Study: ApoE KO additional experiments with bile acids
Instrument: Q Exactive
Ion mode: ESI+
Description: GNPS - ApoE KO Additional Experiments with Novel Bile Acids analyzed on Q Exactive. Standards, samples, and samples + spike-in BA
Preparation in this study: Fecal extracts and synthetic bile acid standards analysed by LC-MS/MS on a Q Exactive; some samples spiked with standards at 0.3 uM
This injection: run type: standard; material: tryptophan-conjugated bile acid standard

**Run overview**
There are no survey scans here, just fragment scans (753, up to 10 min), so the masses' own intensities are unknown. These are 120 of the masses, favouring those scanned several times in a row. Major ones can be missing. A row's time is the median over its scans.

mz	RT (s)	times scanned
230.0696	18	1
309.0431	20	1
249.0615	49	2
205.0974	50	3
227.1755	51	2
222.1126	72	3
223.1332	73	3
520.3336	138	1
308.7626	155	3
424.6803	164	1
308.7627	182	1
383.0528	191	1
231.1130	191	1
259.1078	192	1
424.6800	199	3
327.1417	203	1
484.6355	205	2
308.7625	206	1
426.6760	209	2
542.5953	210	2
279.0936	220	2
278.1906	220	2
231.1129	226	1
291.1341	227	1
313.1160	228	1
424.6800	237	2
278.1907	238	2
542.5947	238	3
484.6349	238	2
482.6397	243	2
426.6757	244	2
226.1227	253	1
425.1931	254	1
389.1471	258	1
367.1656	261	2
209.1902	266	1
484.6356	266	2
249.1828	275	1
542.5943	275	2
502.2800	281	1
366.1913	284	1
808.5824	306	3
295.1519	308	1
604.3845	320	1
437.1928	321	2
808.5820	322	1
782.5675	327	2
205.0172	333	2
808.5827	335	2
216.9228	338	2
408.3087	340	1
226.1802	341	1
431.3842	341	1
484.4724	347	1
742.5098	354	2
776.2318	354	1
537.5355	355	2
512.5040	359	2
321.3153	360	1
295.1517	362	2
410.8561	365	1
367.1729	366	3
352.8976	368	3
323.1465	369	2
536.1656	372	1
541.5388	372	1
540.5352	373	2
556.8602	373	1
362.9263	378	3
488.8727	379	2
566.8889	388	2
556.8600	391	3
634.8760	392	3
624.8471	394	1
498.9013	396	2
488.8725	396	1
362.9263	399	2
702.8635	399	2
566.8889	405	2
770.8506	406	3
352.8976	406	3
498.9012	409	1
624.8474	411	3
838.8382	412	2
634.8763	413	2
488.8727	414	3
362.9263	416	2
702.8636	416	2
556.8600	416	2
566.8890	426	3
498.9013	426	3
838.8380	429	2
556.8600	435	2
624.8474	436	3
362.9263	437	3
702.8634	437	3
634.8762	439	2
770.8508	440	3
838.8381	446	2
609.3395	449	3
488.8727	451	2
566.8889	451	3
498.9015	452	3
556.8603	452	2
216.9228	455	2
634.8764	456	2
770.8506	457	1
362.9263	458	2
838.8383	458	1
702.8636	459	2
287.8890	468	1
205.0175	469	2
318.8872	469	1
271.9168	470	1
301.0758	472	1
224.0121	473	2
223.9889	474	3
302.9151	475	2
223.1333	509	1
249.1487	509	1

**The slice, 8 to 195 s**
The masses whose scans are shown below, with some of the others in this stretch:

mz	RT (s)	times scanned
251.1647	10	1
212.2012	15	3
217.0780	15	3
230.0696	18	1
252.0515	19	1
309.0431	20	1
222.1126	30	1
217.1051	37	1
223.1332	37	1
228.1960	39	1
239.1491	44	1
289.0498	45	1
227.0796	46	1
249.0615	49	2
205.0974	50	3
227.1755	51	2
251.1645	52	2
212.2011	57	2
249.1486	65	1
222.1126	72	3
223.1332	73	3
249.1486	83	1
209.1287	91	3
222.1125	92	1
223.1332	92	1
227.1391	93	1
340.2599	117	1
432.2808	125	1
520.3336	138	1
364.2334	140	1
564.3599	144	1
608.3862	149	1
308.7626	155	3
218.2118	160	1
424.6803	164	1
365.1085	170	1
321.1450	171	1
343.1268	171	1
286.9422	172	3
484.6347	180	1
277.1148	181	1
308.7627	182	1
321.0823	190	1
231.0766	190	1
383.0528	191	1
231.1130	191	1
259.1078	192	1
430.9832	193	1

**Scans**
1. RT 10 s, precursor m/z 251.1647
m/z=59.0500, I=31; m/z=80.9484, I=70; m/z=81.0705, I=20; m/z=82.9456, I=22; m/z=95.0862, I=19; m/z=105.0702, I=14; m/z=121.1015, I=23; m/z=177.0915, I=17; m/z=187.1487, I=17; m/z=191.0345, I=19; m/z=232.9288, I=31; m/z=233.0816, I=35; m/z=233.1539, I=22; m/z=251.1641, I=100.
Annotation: Likely formula C15H22O3 ([M+H]+, ion C15H23O3+).
Peak formulas, by exact mass:
251.1641 C15H23O3+ precursor
233.1539 C15H21O2+ loss of H2O
187.1487 C14H19+ loss of CH2O2 + H2O
177.0915 C11H13O2+ loss of C4H10O
121.1015 C9H13+
105.0702 C8H9+
95.0862 C7H11+
81.0705 C6H9+
59.0500 C3H7O+

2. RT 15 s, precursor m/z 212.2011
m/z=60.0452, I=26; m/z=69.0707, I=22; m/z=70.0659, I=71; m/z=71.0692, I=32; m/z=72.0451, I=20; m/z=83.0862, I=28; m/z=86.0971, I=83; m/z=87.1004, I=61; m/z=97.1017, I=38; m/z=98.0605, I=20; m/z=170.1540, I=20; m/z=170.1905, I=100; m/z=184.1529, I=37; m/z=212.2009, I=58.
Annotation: Likely formula C13H25NO ([M+H]+, ion C13H26NO+).
Possible structures for C13H25NO [M+H]+ (probability):
0.43 N-undec-10-enylacetamide, C=CCCCCCCCCCNC(C)=O
0.57 none of these
Peak formulas, by exact mass:
212.2009 C13H26NO+ precursor
170.1905 C11H24N+ loss of C2H2O
170.1540 C10H20NO+ loss of C3H6
98.0605 C5H8NO+
97.1017 C7H13+
86.0971 C5H12N+
83.0862 C6H11+
72.0451 C3H6NO+
70.0659 C4H8N+
69.0707 C5H9+
60.0452 C2H6NO+

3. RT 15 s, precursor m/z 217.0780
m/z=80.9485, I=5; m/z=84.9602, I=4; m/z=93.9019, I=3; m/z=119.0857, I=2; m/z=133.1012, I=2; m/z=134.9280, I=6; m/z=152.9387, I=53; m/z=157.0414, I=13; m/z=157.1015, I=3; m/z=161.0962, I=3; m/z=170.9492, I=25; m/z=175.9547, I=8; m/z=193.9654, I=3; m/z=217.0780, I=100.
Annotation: Ion formula probably C13H14OP+. A better scan would help confirm this.

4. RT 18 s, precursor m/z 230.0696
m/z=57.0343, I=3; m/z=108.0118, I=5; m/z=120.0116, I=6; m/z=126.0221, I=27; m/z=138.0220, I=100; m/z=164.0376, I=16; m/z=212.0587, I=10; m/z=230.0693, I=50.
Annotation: Neutral formula C6H15NO6S ([M+H]+); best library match TES, SMILES O=S(=O)(O)CCNC(CO)(CO)CO.
Peak formulas, by exact mass:
230.0693 C6H16NO6S+ precursor
212.0587 C6H14NO5S+ loss of H2O
164.0376 C5H10NO3S+
138.0220 C3H8NO3S+ loss of C3H8O3
126.0221 C2H8NO3S+
120.0116 C3H6NO2S+
108.0118 C2H6NO2S+
57.0343 C3H5O+

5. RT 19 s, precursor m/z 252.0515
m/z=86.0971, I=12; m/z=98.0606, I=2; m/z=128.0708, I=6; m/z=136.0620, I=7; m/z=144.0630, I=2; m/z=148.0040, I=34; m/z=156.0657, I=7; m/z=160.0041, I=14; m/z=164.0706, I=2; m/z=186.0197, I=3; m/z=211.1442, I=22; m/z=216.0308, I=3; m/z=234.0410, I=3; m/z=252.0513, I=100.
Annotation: Comes out with scan 4, and together they fit one molecule, C6H15NO6S, as [M+H]+ there and [M+Na]+ here. [M+Na]+ of C6H15NO6S, probably TES, O=S(=O)(O)CCNC(CO)(CO)CO. Class: Organic sulfonic acids and derivatives. This ion alone may not settle the call.
Peak formulas, by exact mass:
252.0513 C6H15NNaO6S+ precursor
234.0410 C6H13NNaO5S+ loss of H2O
160.0041 C3H7NNaO3S+ loss of C3H8O3
148.0040 C2H7NNaO3S+
144.0630 C4H11NNaO3+
128.0708 C6H10NO2+
98.0606 C5H8NO+
86.0971 C5H12N+

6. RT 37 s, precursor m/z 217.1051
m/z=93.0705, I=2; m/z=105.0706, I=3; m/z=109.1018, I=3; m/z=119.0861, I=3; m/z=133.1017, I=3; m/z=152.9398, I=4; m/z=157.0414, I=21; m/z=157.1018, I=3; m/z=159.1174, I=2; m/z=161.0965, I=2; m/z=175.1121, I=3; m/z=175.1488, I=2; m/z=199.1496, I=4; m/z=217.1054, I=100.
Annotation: By mass alone: 159.1174 C12H15+, 157.1018 C12H13+, 133.1017 C10H13+, 119.0861 C9H11+, 105.0706 C8H9+, 93.0705 C7H9+. Formula: undetermined. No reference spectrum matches.

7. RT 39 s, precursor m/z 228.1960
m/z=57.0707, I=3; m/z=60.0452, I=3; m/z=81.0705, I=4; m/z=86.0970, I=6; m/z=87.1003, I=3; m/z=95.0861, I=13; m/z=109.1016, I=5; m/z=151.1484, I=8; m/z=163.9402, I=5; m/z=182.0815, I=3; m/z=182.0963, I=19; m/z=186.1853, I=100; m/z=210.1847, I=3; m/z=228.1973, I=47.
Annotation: Likely formula C13H25NO2 ([M+H]+, ion C13H26NO2+).
Possible structures for C13H25NO2 [M+H]+ (probability):
0.19 CCCC(O)CC1CCCC(CC(C)=O)N1
0.11 4-Nonanoylmorpholine, CCCCCCCCC(=O)N1CCOCC1
0.07 N-(11-oxoundecyl)acetamide, CC(=O)NCCCCCCCCCCC=O
0.07 N-(10-oxoundecyl)acetamide, CC(=O)CCCCCCCCCNC(C)=O
0.03 N-(9-methyl-8-oxodecyl)acetamide, CC(=O)NCCCCCCCC(=O)C(C)C
0.53 none of these
Peak formulas, by exact mass:
228.1973 C13H26NO2+ precursor
186.1853 C11H24NO+ loss of C2H2O
151.1484 C11H19+ loss of C2H7NO2
109.1016 C8H13+
95.0861 C7H11+
86.0970 C5H12N+

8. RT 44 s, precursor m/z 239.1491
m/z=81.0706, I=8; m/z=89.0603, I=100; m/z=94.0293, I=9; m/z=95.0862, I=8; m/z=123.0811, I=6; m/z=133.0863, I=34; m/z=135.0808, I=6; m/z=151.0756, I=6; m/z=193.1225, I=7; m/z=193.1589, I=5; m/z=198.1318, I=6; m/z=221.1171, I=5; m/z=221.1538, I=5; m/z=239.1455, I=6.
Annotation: [M+H]+ of C10H22O6, probably pentaethylene glycol, OCCOCCOCCOCCOCCO.
Possible structures for C10H22O6 [M+H]+ (probability):
0.78 pentaethylene glycol, OCCOCCOCCOCCOCCO
0.22 none of these
Peak formulas, by exact mass:
151.0756 C9H11O2+
135.0808 C9H11O+
133.0863 C6H13O3+ (*CCOCCOCCO)
123.0811 C8H11O+
95.0862 C7H11+
89.0603 C4H9O2+ (*CCOCCO)
81.0706 C6H9+

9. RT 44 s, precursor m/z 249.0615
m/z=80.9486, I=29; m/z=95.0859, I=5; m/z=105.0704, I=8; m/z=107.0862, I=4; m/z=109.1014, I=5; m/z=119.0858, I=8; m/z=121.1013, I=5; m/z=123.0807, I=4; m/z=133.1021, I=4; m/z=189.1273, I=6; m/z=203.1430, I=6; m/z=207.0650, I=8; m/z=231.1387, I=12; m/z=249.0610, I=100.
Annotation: Formula: undetermined. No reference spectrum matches.

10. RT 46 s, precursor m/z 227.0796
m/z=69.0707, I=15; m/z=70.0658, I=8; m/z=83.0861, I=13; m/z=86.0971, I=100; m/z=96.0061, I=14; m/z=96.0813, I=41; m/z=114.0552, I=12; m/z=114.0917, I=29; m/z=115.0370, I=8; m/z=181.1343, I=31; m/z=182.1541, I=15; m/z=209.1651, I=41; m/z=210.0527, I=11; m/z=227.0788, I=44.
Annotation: Composition C11H12N2NaO2+; not identified further. This ion alone may not settle the call.

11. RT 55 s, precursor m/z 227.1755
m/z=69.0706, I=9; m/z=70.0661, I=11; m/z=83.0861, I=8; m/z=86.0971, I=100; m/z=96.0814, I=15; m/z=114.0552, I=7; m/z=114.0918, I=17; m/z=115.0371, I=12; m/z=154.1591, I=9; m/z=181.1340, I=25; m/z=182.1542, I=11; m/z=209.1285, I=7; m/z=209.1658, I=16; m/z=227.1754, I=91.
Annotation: Composition C12H23N2O2+; not identified further.
Peak formulas, by exact mass:
227.1754 C12H23N2O2+ precursor
209.1658 C12H21N2O+ loss of H2O
182.1542 C11H20NO+ loss of CH3NO
181.1340 C10H17N2O+ loss of C2H6O
154.1591 C10H20N+ loss of C2H3NO2
114.0918 C6H12NO+
114.0552 C5H8NO2+
96.0814 C6H10N+
86.0971 C5H12N+
83.0861 C6H11+
70.0661 C4H8N+
69.0706 C5H9+

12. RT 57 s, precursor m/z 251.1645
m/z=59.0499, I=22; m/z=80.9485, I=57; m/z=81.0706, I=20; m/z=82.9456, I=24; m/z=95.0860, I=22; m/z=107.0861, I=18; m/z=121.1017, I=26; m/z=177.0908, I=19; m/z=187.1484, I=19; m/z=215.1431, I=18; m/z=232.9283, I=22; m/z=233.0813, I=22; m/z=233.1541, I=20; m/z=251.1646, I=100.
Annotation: Neutral losses: H2O to 233.1541, 2 H2O to 215.1431, CH2O2 + H2O to 187.1484. By mass alone: 121.1017 C9H13+, 107.0861 C8H11+, 95.0860 C7H11+. Formula: undetermined. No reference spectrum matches.

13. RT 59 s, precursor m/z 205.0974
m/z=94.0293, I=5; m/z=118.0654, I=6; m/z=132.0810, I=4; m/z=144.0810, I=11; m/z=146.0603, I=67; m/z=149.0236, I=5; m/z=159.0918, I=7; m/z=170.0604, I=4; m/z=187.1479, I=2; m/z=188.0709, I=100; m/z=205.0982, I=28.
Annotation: Level 2: Tryptophan | C11H12N2O2 | [M+H]+ | NC(Cc1c[nH]c2ccccc12)C(=O)O Alternative with the same formula: O=C(O)CNCc1c[nH]c2ccccc12. Compound class: Organoheterocyclic compounds / Indoles and derivatives.
Peak formulas, by exact mass:
205.0982 C11H13N2O2+ precursor
188.0709 C11H10NO2+ loss of NH3
170.0604 C11H8NO+ loss of H2O + NH3
159.0918 C10H11N2+ loss of CH2O2
146.0603 C9H8NO+ loss of C2H5NO
144.0810 C10H10N+ loss of CH3NO2
132.0810 C9H10N+ loss of C2H3NO2
118.0654 C8H8N+ loss of C3H5NO2

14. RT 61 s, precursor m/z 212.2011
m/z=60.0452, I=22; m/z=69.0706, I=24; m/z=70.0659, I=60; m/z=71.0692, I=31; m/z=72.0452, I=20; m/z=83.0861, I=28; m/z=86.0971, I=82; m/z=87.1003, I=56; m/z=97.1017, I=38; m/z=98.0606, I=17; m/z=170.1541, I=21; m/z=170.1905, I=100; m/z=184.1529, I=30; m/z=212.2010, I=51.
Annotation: Likely formula C13H25NO ([M+H]+, ion C13H26NO+).
Possible structures for C13H25NO [M+H]+ (probability):
0.43 N-undec-10-enylacetamide, C=CCCCCCCCCCNC(C)=O
0.57 none of these
Peak formulas, by exact mass:
212.2010 C13H26NO+ precursor
170.1905 C11H24N+ loss of C2H2O
170.1541 C10H20NO+ loss of C3H6
98.0606 C5H8NO+
97.1017 C7H13+
86.0971 C5H12N+
83.0861 C6H11+
72.0452 C3H6NO+
70.0659 C4H8N+
69.0706 C5H9+
60.0452 C2H6NO+

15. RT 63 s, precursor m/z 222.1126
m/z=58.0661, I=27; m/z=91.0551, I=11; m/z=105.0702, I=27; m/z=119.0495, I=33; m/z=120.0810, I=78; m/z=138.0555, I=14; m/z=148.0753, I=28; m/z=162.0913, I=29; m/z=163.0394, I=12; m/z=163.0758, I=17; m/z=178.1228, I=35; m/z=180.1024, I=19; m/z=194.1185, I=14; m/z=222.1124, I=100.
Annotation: Composition C12H16NO3+; not identified further.
Peak formulas, by exact mass:
222.1124 C12H16NO3+ precursor
194.1185 C11H16NO2+ loss of CO
180.1024 C10H14NO2+ loss of C2H2O
178.1228 C11H16NO+ loss of CO2
163.0758 C10H11O2+ loss of C2H5NO
163.0394 C9H7O3+ loss of C3H9N
162.0913 C10H12NO+ loss of C2H4O2
148.0753 C9H10NO+ loss of C3H6O2
138.0555 C7H8NO2+ loss of C5H8O
120.0810 C8H10N+
119.0495 C8H7O+
105.0702 C8H9+
91.0551 C7H7+
58.0661 C3H8N+

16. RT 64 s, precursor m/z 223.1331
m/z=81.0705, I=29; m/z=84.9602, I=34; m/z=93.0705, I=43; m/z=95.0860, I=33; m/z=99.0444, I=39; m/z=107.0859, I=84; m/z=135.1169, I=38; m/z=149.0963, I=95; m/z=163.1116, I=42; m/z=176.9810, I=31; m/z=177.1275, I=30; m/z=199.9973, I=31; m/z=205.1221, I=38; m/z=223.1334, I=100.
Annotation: Composition C13H19O3+; not identified further.
Peak formulas, by exact mass:
223.1334 C13H19O3+ precursor
205.1221 C13H17O2+ loss of H2O
177.1275 C12H17O+ loss of CH2O2
163.1116 C11H15O+ loss of C2H4O2
149.0963 C10H13O+ loss of C3H6O2
135.1169 C10H15+ loss of C3H4O3
107.0859 C8H11+
99.0444 C5H7O2+
95.0860 C7H11+
93.0705 C7H9+
81.0705 C6H9+

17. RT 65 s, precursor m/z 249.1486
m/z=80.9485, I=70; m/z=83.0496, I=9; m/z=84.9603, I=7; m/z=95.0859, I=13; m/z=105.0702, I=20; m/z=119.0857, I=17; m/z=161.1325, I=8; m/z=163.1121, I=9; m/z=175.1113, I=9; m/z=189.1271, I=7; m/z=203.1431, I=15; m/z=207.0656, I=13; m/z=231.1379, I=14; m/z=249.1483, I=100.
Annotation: Composition C15H21O3+; not identified further.
Peak formulas, by exact mass:
249.1483 C15H21O3+ precursor
231.1379 C15H19O2+ loss of H2O
203.1431 C14H19O+ loss of CH2O2
189.1271 C13H17O+ loss of C2H4O2
175.1113 C12H15O+ loss of C3H6O2
163.1121 C11H15O+ loss of C4H6O2
161.1325 C12H17+ loss of C3H4O3
119.0857 C9H11+
105.0702 C8H9+
95.0859 C7H11+
83.0496 C5H7O+

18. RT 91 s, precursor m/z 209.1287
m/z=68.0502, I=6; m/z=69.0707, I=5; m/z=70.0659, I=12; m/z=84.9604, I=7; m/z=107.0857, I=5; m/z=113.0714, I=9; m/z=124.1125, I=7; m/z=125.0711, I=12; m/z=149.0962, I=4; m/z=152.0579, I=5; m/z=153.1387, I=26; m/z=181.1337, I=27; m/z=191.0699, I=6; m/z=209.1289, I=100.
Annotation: Composition C11H17N2O2+; not identified further. Class: Carboxylic acids and derivatives.
Peak formulas, by exact mass:
209.1289 C11H17N2O2+ precursor
181.1337 C10H17N2O+ loss of CO
153.1387 C9H17N2+ loss of C2O2
152.0579 C7H8N2O2+•
149.0962 C10H13O+ loss of CH4N2O
125.0711 C6H9N2O+ loss of C5H8O
124.1125 C8H14N+ loss of C3H3NO2
113.0714 C5H9N2O+ loss of C6H8O
107.0857 C8H11+
70.0659 C4H8N+
69.0707 C5H9+
68.0502 C4H6N+

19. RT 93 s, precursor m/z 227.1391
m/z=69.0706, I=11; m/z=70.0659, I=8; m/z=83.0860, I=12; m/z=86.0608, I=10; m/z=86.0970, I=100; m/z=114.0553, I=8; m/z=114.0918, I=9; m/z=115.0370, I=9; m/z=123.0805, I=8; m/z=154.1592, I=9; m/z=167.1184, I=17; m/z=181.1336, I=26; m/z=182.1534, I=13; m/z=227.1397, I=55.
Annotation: Likely formula C11H18N2O3 ([M+H]+, ion C11H19N2O3+).
Peak formulas, by exact mass:
227.1397 C11H19N2O3+ precursor
181.1336 C10H17N2O+ loss of CH2O2
167.1184 C9H15N2O+ loss of C2H4O2
123.0805 C8H11O+
114.0918 C6H12NO+
114.0553 C5H8NO2+
86.0970 C5H12N+
86.0608 C4H8NO+
83.0860 C6H11+
70.0659 C4H8N+
69.0706 C5H9+

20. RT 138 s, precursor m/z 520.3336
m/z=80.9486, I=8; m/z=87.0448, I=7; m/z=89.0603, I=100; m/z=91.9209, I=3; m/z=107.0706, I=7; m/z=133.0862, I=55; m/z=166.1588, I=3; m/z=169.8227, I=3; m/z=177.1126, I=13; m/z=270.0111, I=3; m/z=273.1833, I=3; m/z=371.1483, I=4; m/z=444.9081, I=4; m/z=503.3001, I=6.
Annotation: Tentative: undecaethylene glycol (C22H46O12, [M+NH4]+), OCCOCCOCCOCCOCCOCCOCCOCCOCCOCCOCCO, or a close isomer.
Peak formulas, by exact mass:
177.1126 C8H17O4+
133.0862 C6H13O3+
89.0603 C4H9O2+
87.0448 C4H7O2+

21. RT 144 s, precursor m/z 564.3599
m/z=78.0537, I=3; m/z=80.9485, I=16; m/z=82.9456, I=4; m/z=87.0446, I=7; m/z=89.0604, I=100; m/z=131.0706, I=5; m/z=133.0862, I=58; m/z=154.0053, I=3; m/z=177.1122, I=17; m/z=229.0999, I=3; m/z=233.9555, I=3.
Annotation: C24H50O13, seen as [M+NH4]+; assigned to dodecaethylene glycol, OCCOCCOCCOCCOCCOCCOCCOCCOCCOCCOCCOCCO. Class: Organooxygen compounds.
Possible structures for C24H50O13 [M+NH4]+ (probability):
0.95 dodecaethylene glycol, OCCOCCOCCOCCOCCOCCOCCOCCOCCOCCOCCOCCO
0.05 none of these
Peak formulas, by exact mass:
177.1122 C8H17O4+ (*CCOCCOCCOCCO)
133.0862 C6H13O3+ (*CCOCCOCCO)
131.0706 C6H11O3+
89.0604 C4H9O2+ (*CCOCCO)
87.0446 C4H7O2+

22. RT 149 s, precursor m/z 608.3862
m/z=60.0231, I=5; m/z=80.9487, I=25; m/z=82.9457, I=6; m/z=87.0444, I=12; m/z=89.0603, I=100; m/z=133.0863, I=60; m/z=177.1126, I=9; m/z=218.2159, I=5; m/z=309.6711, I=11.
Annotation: C26H54O14, seen as [M+NH4]+; assigned to HO-PEG13-OH, OCCOCCOCCOCCOCCOCCOCCOCCOCCOCCOCCOCCOCCO. Class: Organooxygen compounds.
Possible structures for C26H54O14 [M+NH4]+ (probability):
0.94 HO-PEG13-OH, OCCOCCOCCOCCOCCOCCOCCOCCOCCOCCOCCOCCOCCO
0.06 none of these
Peak formulas, by exact mass:
177.1126 C8H17O4+ (*CCOCCOCCOCCO)
133.0863 C6H13O3+ (*CCOCCOCCO)
89.0603 C4H9O2+ (*CCOCCO)
87.0444 C4H7O2+

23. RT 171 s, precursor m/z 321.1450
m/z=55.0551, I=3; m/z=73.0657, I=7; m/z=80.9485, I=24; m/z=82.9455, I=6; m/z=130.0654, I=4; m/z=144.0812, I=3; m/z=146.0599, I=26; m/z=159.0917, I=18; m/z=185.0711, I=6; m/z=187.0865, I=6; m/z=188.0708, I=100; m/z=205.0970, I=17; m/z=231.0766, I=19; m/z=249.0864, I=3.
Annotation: Likely formula C16H20N2O5 ([M+H]+, ion C16H21N2O5+). Class: Carboxylic acids and derivatives.
Peak formulas, by exact mass:
231.0766 C12H11N2O3+ loss of C4H10O2
205.0970 C11H13N2O2+
188.0708 C11H10NO2+
187.0865 C11H11N2O+
185.0711 C11H9N2O+
159.0917 C10H11N2+
146.0599 C9H8NO+
130.0654 C9H8N+
73.0657 C4H9O+

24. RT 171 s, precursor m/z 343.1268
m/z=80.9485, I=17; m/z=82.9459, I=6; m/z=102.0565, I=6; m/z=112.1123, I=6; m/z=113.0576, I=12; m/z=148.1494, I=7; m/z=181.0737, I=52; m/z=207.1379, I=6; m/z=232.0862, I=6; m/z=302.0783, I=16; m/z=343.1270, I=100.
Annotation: Appears at about the same time as scan 23, and together they fit one molecule, C16H20N2O5, as [M+H]+ there and [M+Na]+ here. That would make the ion C16H20N2NaO5+.
Peak formulas, by exact mass:
343.1270 C16H20N2NaO5+ precursor
207.1379 C13H19O2+
181.0737 C10H10N2Na+
113.0576 C4H10NaO2+
112.1123 C7H14N+

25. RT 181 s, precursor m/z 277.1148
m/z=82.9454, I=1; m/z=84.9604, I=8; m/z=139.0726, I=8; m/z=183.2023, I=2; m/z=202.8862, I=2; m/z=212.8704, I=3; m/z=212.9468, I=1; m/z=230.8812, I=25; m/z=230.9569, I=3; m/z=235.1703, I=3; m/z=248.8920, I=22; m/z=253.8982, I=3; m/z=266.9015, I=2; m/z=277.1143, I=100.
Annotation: Formula: undetermined. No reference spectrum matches.

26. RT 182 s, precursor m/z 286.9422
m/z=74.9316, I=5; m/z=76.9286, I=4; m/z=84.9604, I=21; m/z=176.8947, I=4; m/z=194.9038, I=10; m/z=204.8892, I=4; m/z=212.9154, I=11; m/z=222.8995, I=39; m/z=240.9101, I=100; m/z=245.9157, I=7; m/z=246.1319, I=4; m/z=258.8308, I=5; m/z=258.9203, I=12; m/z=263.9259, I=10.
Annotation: Reads as inorganic or metal-containing ion.

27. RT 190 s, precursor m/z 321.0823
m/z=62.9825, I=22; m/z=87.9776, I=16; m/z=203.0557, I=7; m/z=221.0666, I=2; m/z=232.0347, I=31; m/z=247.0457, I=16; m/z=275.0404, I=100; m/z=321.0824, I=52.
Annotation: Neutral losses: C2H6O to 275.0404. Tentative formulas, best first: C9H19N2NaO7P+ 0.18. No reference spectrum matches.

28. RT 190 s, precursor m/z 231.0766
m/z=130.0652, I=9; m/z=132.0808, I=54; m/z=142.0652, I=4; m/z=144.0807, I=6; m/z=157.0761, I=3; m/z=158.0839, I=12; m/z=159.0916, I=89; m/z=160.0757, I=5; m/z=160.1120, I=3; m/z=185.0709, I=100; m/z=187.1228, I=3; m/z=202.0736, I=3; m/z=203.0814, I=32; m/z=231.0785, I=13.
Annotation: Composition C12H11N2O3+; not identified further.
Peak formulas, by exact mass:
231.0785 C12H11N2O3+ precursor
203.0814 C11H11N2O2+ loss of CO
185.0709 C11H9N2O+ loss of CH2O2
160.0757 C10H10NO+ loss of C2HNO2
159.0916 C10H11N2+ loss of C2O3
158.0839 C10H10N2+•
144.0807 C10H10N+ loss of C2HNO3
132.0808 C9H10N+ loss of C3HNO3
130.0652 C9H8N+

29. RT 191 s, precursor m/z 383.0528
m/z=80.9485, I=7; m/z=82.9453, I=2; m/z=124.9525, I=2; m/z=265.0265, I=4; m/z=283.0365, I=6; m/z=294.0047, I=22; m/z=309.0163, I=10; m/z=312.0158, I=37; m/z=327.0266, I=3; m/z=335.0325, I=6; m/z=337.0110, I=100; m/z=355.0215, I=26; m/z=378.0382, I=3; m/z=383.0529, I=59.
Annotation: Neutral losses: C2H4 to 355.0215, C2H6O to 337.0110. Formula: undetermined. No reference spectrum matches.

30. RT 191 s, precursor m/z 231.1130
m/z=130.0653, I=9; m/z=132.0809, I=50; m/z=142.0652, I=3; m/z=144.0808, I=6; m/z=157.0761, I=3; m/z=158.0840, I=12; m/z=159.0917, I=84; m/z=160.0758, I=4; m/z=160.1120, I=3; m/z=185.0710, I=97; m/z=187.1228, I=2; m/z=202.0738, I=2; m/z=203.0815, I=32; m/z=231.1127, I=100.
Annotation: Composition C13H15N2O2+; not identified further.
Peak formulas, by exact mass:
231.1127 C13H15N2O2+ precursor
203.0815 C11H11N2O2+ loss of C2H4
185.0710 C11H9N2O+ loss of C2H6O
160.0758 C10H10NO+ loss of C3H5NO
159.0917 C10H11N2+ loss of C3H4O2
158.0840 C10H10N2+•
144.0808 C10H10N+ loss of C3H5NO2
132.0809 C9H10N+ loss of C4H5NO2
130.0653 C9H8N+

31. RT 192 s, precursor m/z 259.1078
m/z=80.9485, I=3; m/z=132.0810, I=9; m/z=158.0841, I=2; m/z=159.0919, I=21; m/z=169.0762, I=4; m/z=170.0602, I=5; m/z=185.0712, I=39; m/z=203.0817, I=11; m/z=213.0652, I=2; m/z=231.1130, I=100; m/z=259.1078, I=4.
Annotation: Composition C14H15N2O3+; not identified further.
Peak formulas, by exact mass:
259.1078 C14H15N2O3+ precursor
231.1130 C13H15N2O2+ loss of CO
203.0817 C11H11N2O2+ loss of C3H4O
185.0712 C11H9N2O+ loss of C3H6O2
170.0602 C11H8NO+ loss of C3H7NO2
159.0919 C10H11N2+
132.0810 C9H10N+

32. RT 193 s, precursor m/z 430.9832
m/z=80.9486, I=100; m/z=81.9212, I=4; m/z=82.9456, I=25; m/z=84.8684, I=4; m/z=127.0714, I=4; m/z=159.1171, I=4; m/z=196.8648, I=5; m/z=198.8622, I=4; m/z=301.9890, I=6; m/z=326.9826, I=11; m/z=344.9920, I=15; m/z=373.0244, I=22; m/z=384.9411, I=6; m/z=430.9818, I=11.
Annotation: Reads as inorganic or metal-containing ion.

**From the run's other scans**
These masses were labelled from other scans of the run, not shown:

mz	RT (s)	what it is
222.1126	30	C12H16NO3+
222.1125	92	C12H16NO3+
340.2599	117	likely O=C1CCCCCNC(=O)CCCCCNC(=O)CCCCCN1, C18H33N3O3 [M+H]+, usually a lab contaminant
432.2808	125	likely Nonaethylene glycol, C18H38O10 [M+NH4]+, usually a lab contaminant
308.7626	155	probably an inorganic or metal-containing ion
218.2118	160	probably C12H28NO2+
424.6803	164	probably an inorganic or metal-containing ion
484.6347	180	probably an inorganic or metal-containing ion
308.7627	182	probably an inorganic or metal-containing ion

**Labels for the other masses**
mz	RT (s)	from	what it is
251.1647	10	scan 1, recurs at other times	probably C15H22O3 [M+H]+ (perhaps background, or a peak's tail)
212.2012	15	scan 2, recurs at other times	probably C13H25NO [M+H]+ (perhaps background, or a peak's tail)
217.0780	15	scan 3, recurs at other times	tentatively C13H14OP+ (perhaps background, or a peak's tail)
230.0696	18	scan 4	putatively TES, C6H15NO6S [M+H]+, usually a lab contaminant
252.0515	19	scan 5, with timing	probably [M+Na]+ of the molecule that gives 230.0696 (putatively TES), usually a lab contaminant
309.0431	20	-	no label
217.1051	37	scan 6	no label
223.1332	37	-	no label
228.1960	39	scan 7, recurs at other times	probably C13H25NO2 [M+H]+ (perhaps background, or a peak's tail)
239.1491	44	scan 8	likely pentaethylene glycol, C10H22O6 [M+H]+, usually a lab contaminant
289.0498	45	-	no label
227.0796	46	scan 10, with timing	probably [M+Na]+ of the molecule that gives 205.0974 (putatively Tryptophan or an isomer)
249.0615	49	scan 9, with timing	probably [M+2Na-H]+ of the molecule that gives 205.0974 (putatively Tryptophan or an isomer)
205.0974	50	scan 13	putatively Tryptophan or an isomer, C11H12N2O2 [M+H]+
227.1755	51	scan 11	C12H23N2O2+
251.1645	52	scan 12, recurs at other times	no label (perhaps background, or a peak's tail)
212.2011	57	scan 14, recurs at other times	probably C13H25NO [M+H]+ (perhaps background, or a peak's tail)
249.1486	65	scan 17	C15H21O3+
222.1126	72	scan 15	C12H16NO3+
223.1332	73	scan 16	C13H19O3+
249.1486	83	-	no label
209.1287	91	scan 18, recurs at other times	C11H17N2O2+ (perhaps background, or a peak's tail)
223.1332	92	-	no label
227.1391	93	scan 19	probably C11H18N2O3 [M+H]+
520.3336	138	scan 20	tentatively undecaethylene glycol or an isomer, C22H46O12 [M+NH4]+, usually a lab contaminant
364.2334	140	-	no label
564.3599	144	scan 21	dodecaethylene glycol, C24H50O13 [M+NH4]+, usually a lab contaminant
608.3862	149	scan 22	HO-PEG13-OH, C26H54O14 [M+NH4]+, usually a lab contaminant
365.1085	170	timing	probably [M+2Na-H]+ of the molecule that gives 321.1450 (C16H20N2O5)
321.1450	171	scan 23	probably C16H20N2O5 [M+H]+
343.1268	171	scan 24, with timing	probably [M+Na]+ of the molecule that gives 321.1450 (C16H20N2O5)
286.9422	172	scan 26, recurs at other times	probably an inorganic or metal-containing ion (perhaps background, or a peak's tail)
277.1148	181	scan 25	no label
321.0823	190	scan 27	no label
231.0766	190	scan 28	C12H11N2O3+
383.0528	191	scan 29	no label
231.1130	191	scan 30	C13H15N2O2+
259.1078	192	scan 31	C14H15N2O3+
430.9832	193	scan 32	probably an inorganic or metal-containing ion

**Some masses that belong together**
- At 18 s, 2 masses probably come from one molecule, putatively TES (C6H15NO6S), usually a lab contaminant: 230.0696 [M+H]+ and 252.0515 [M+Na]+.
- At 50 s, 3 masses probably come from one molecule, putatively Tryptophan or an isomer (C11H12N2O2): 205.0974 [M+H]+, 227.0796 [M+Na]+ and 249.0615 [M+2Na-H]+.
- At 171 s, 3 masses probably come from one molecule, C16H20N2O5: 321.1450 [M+H]+, 343.1268 [M+Na]+ and 365.1085 [M+2Na-H]+.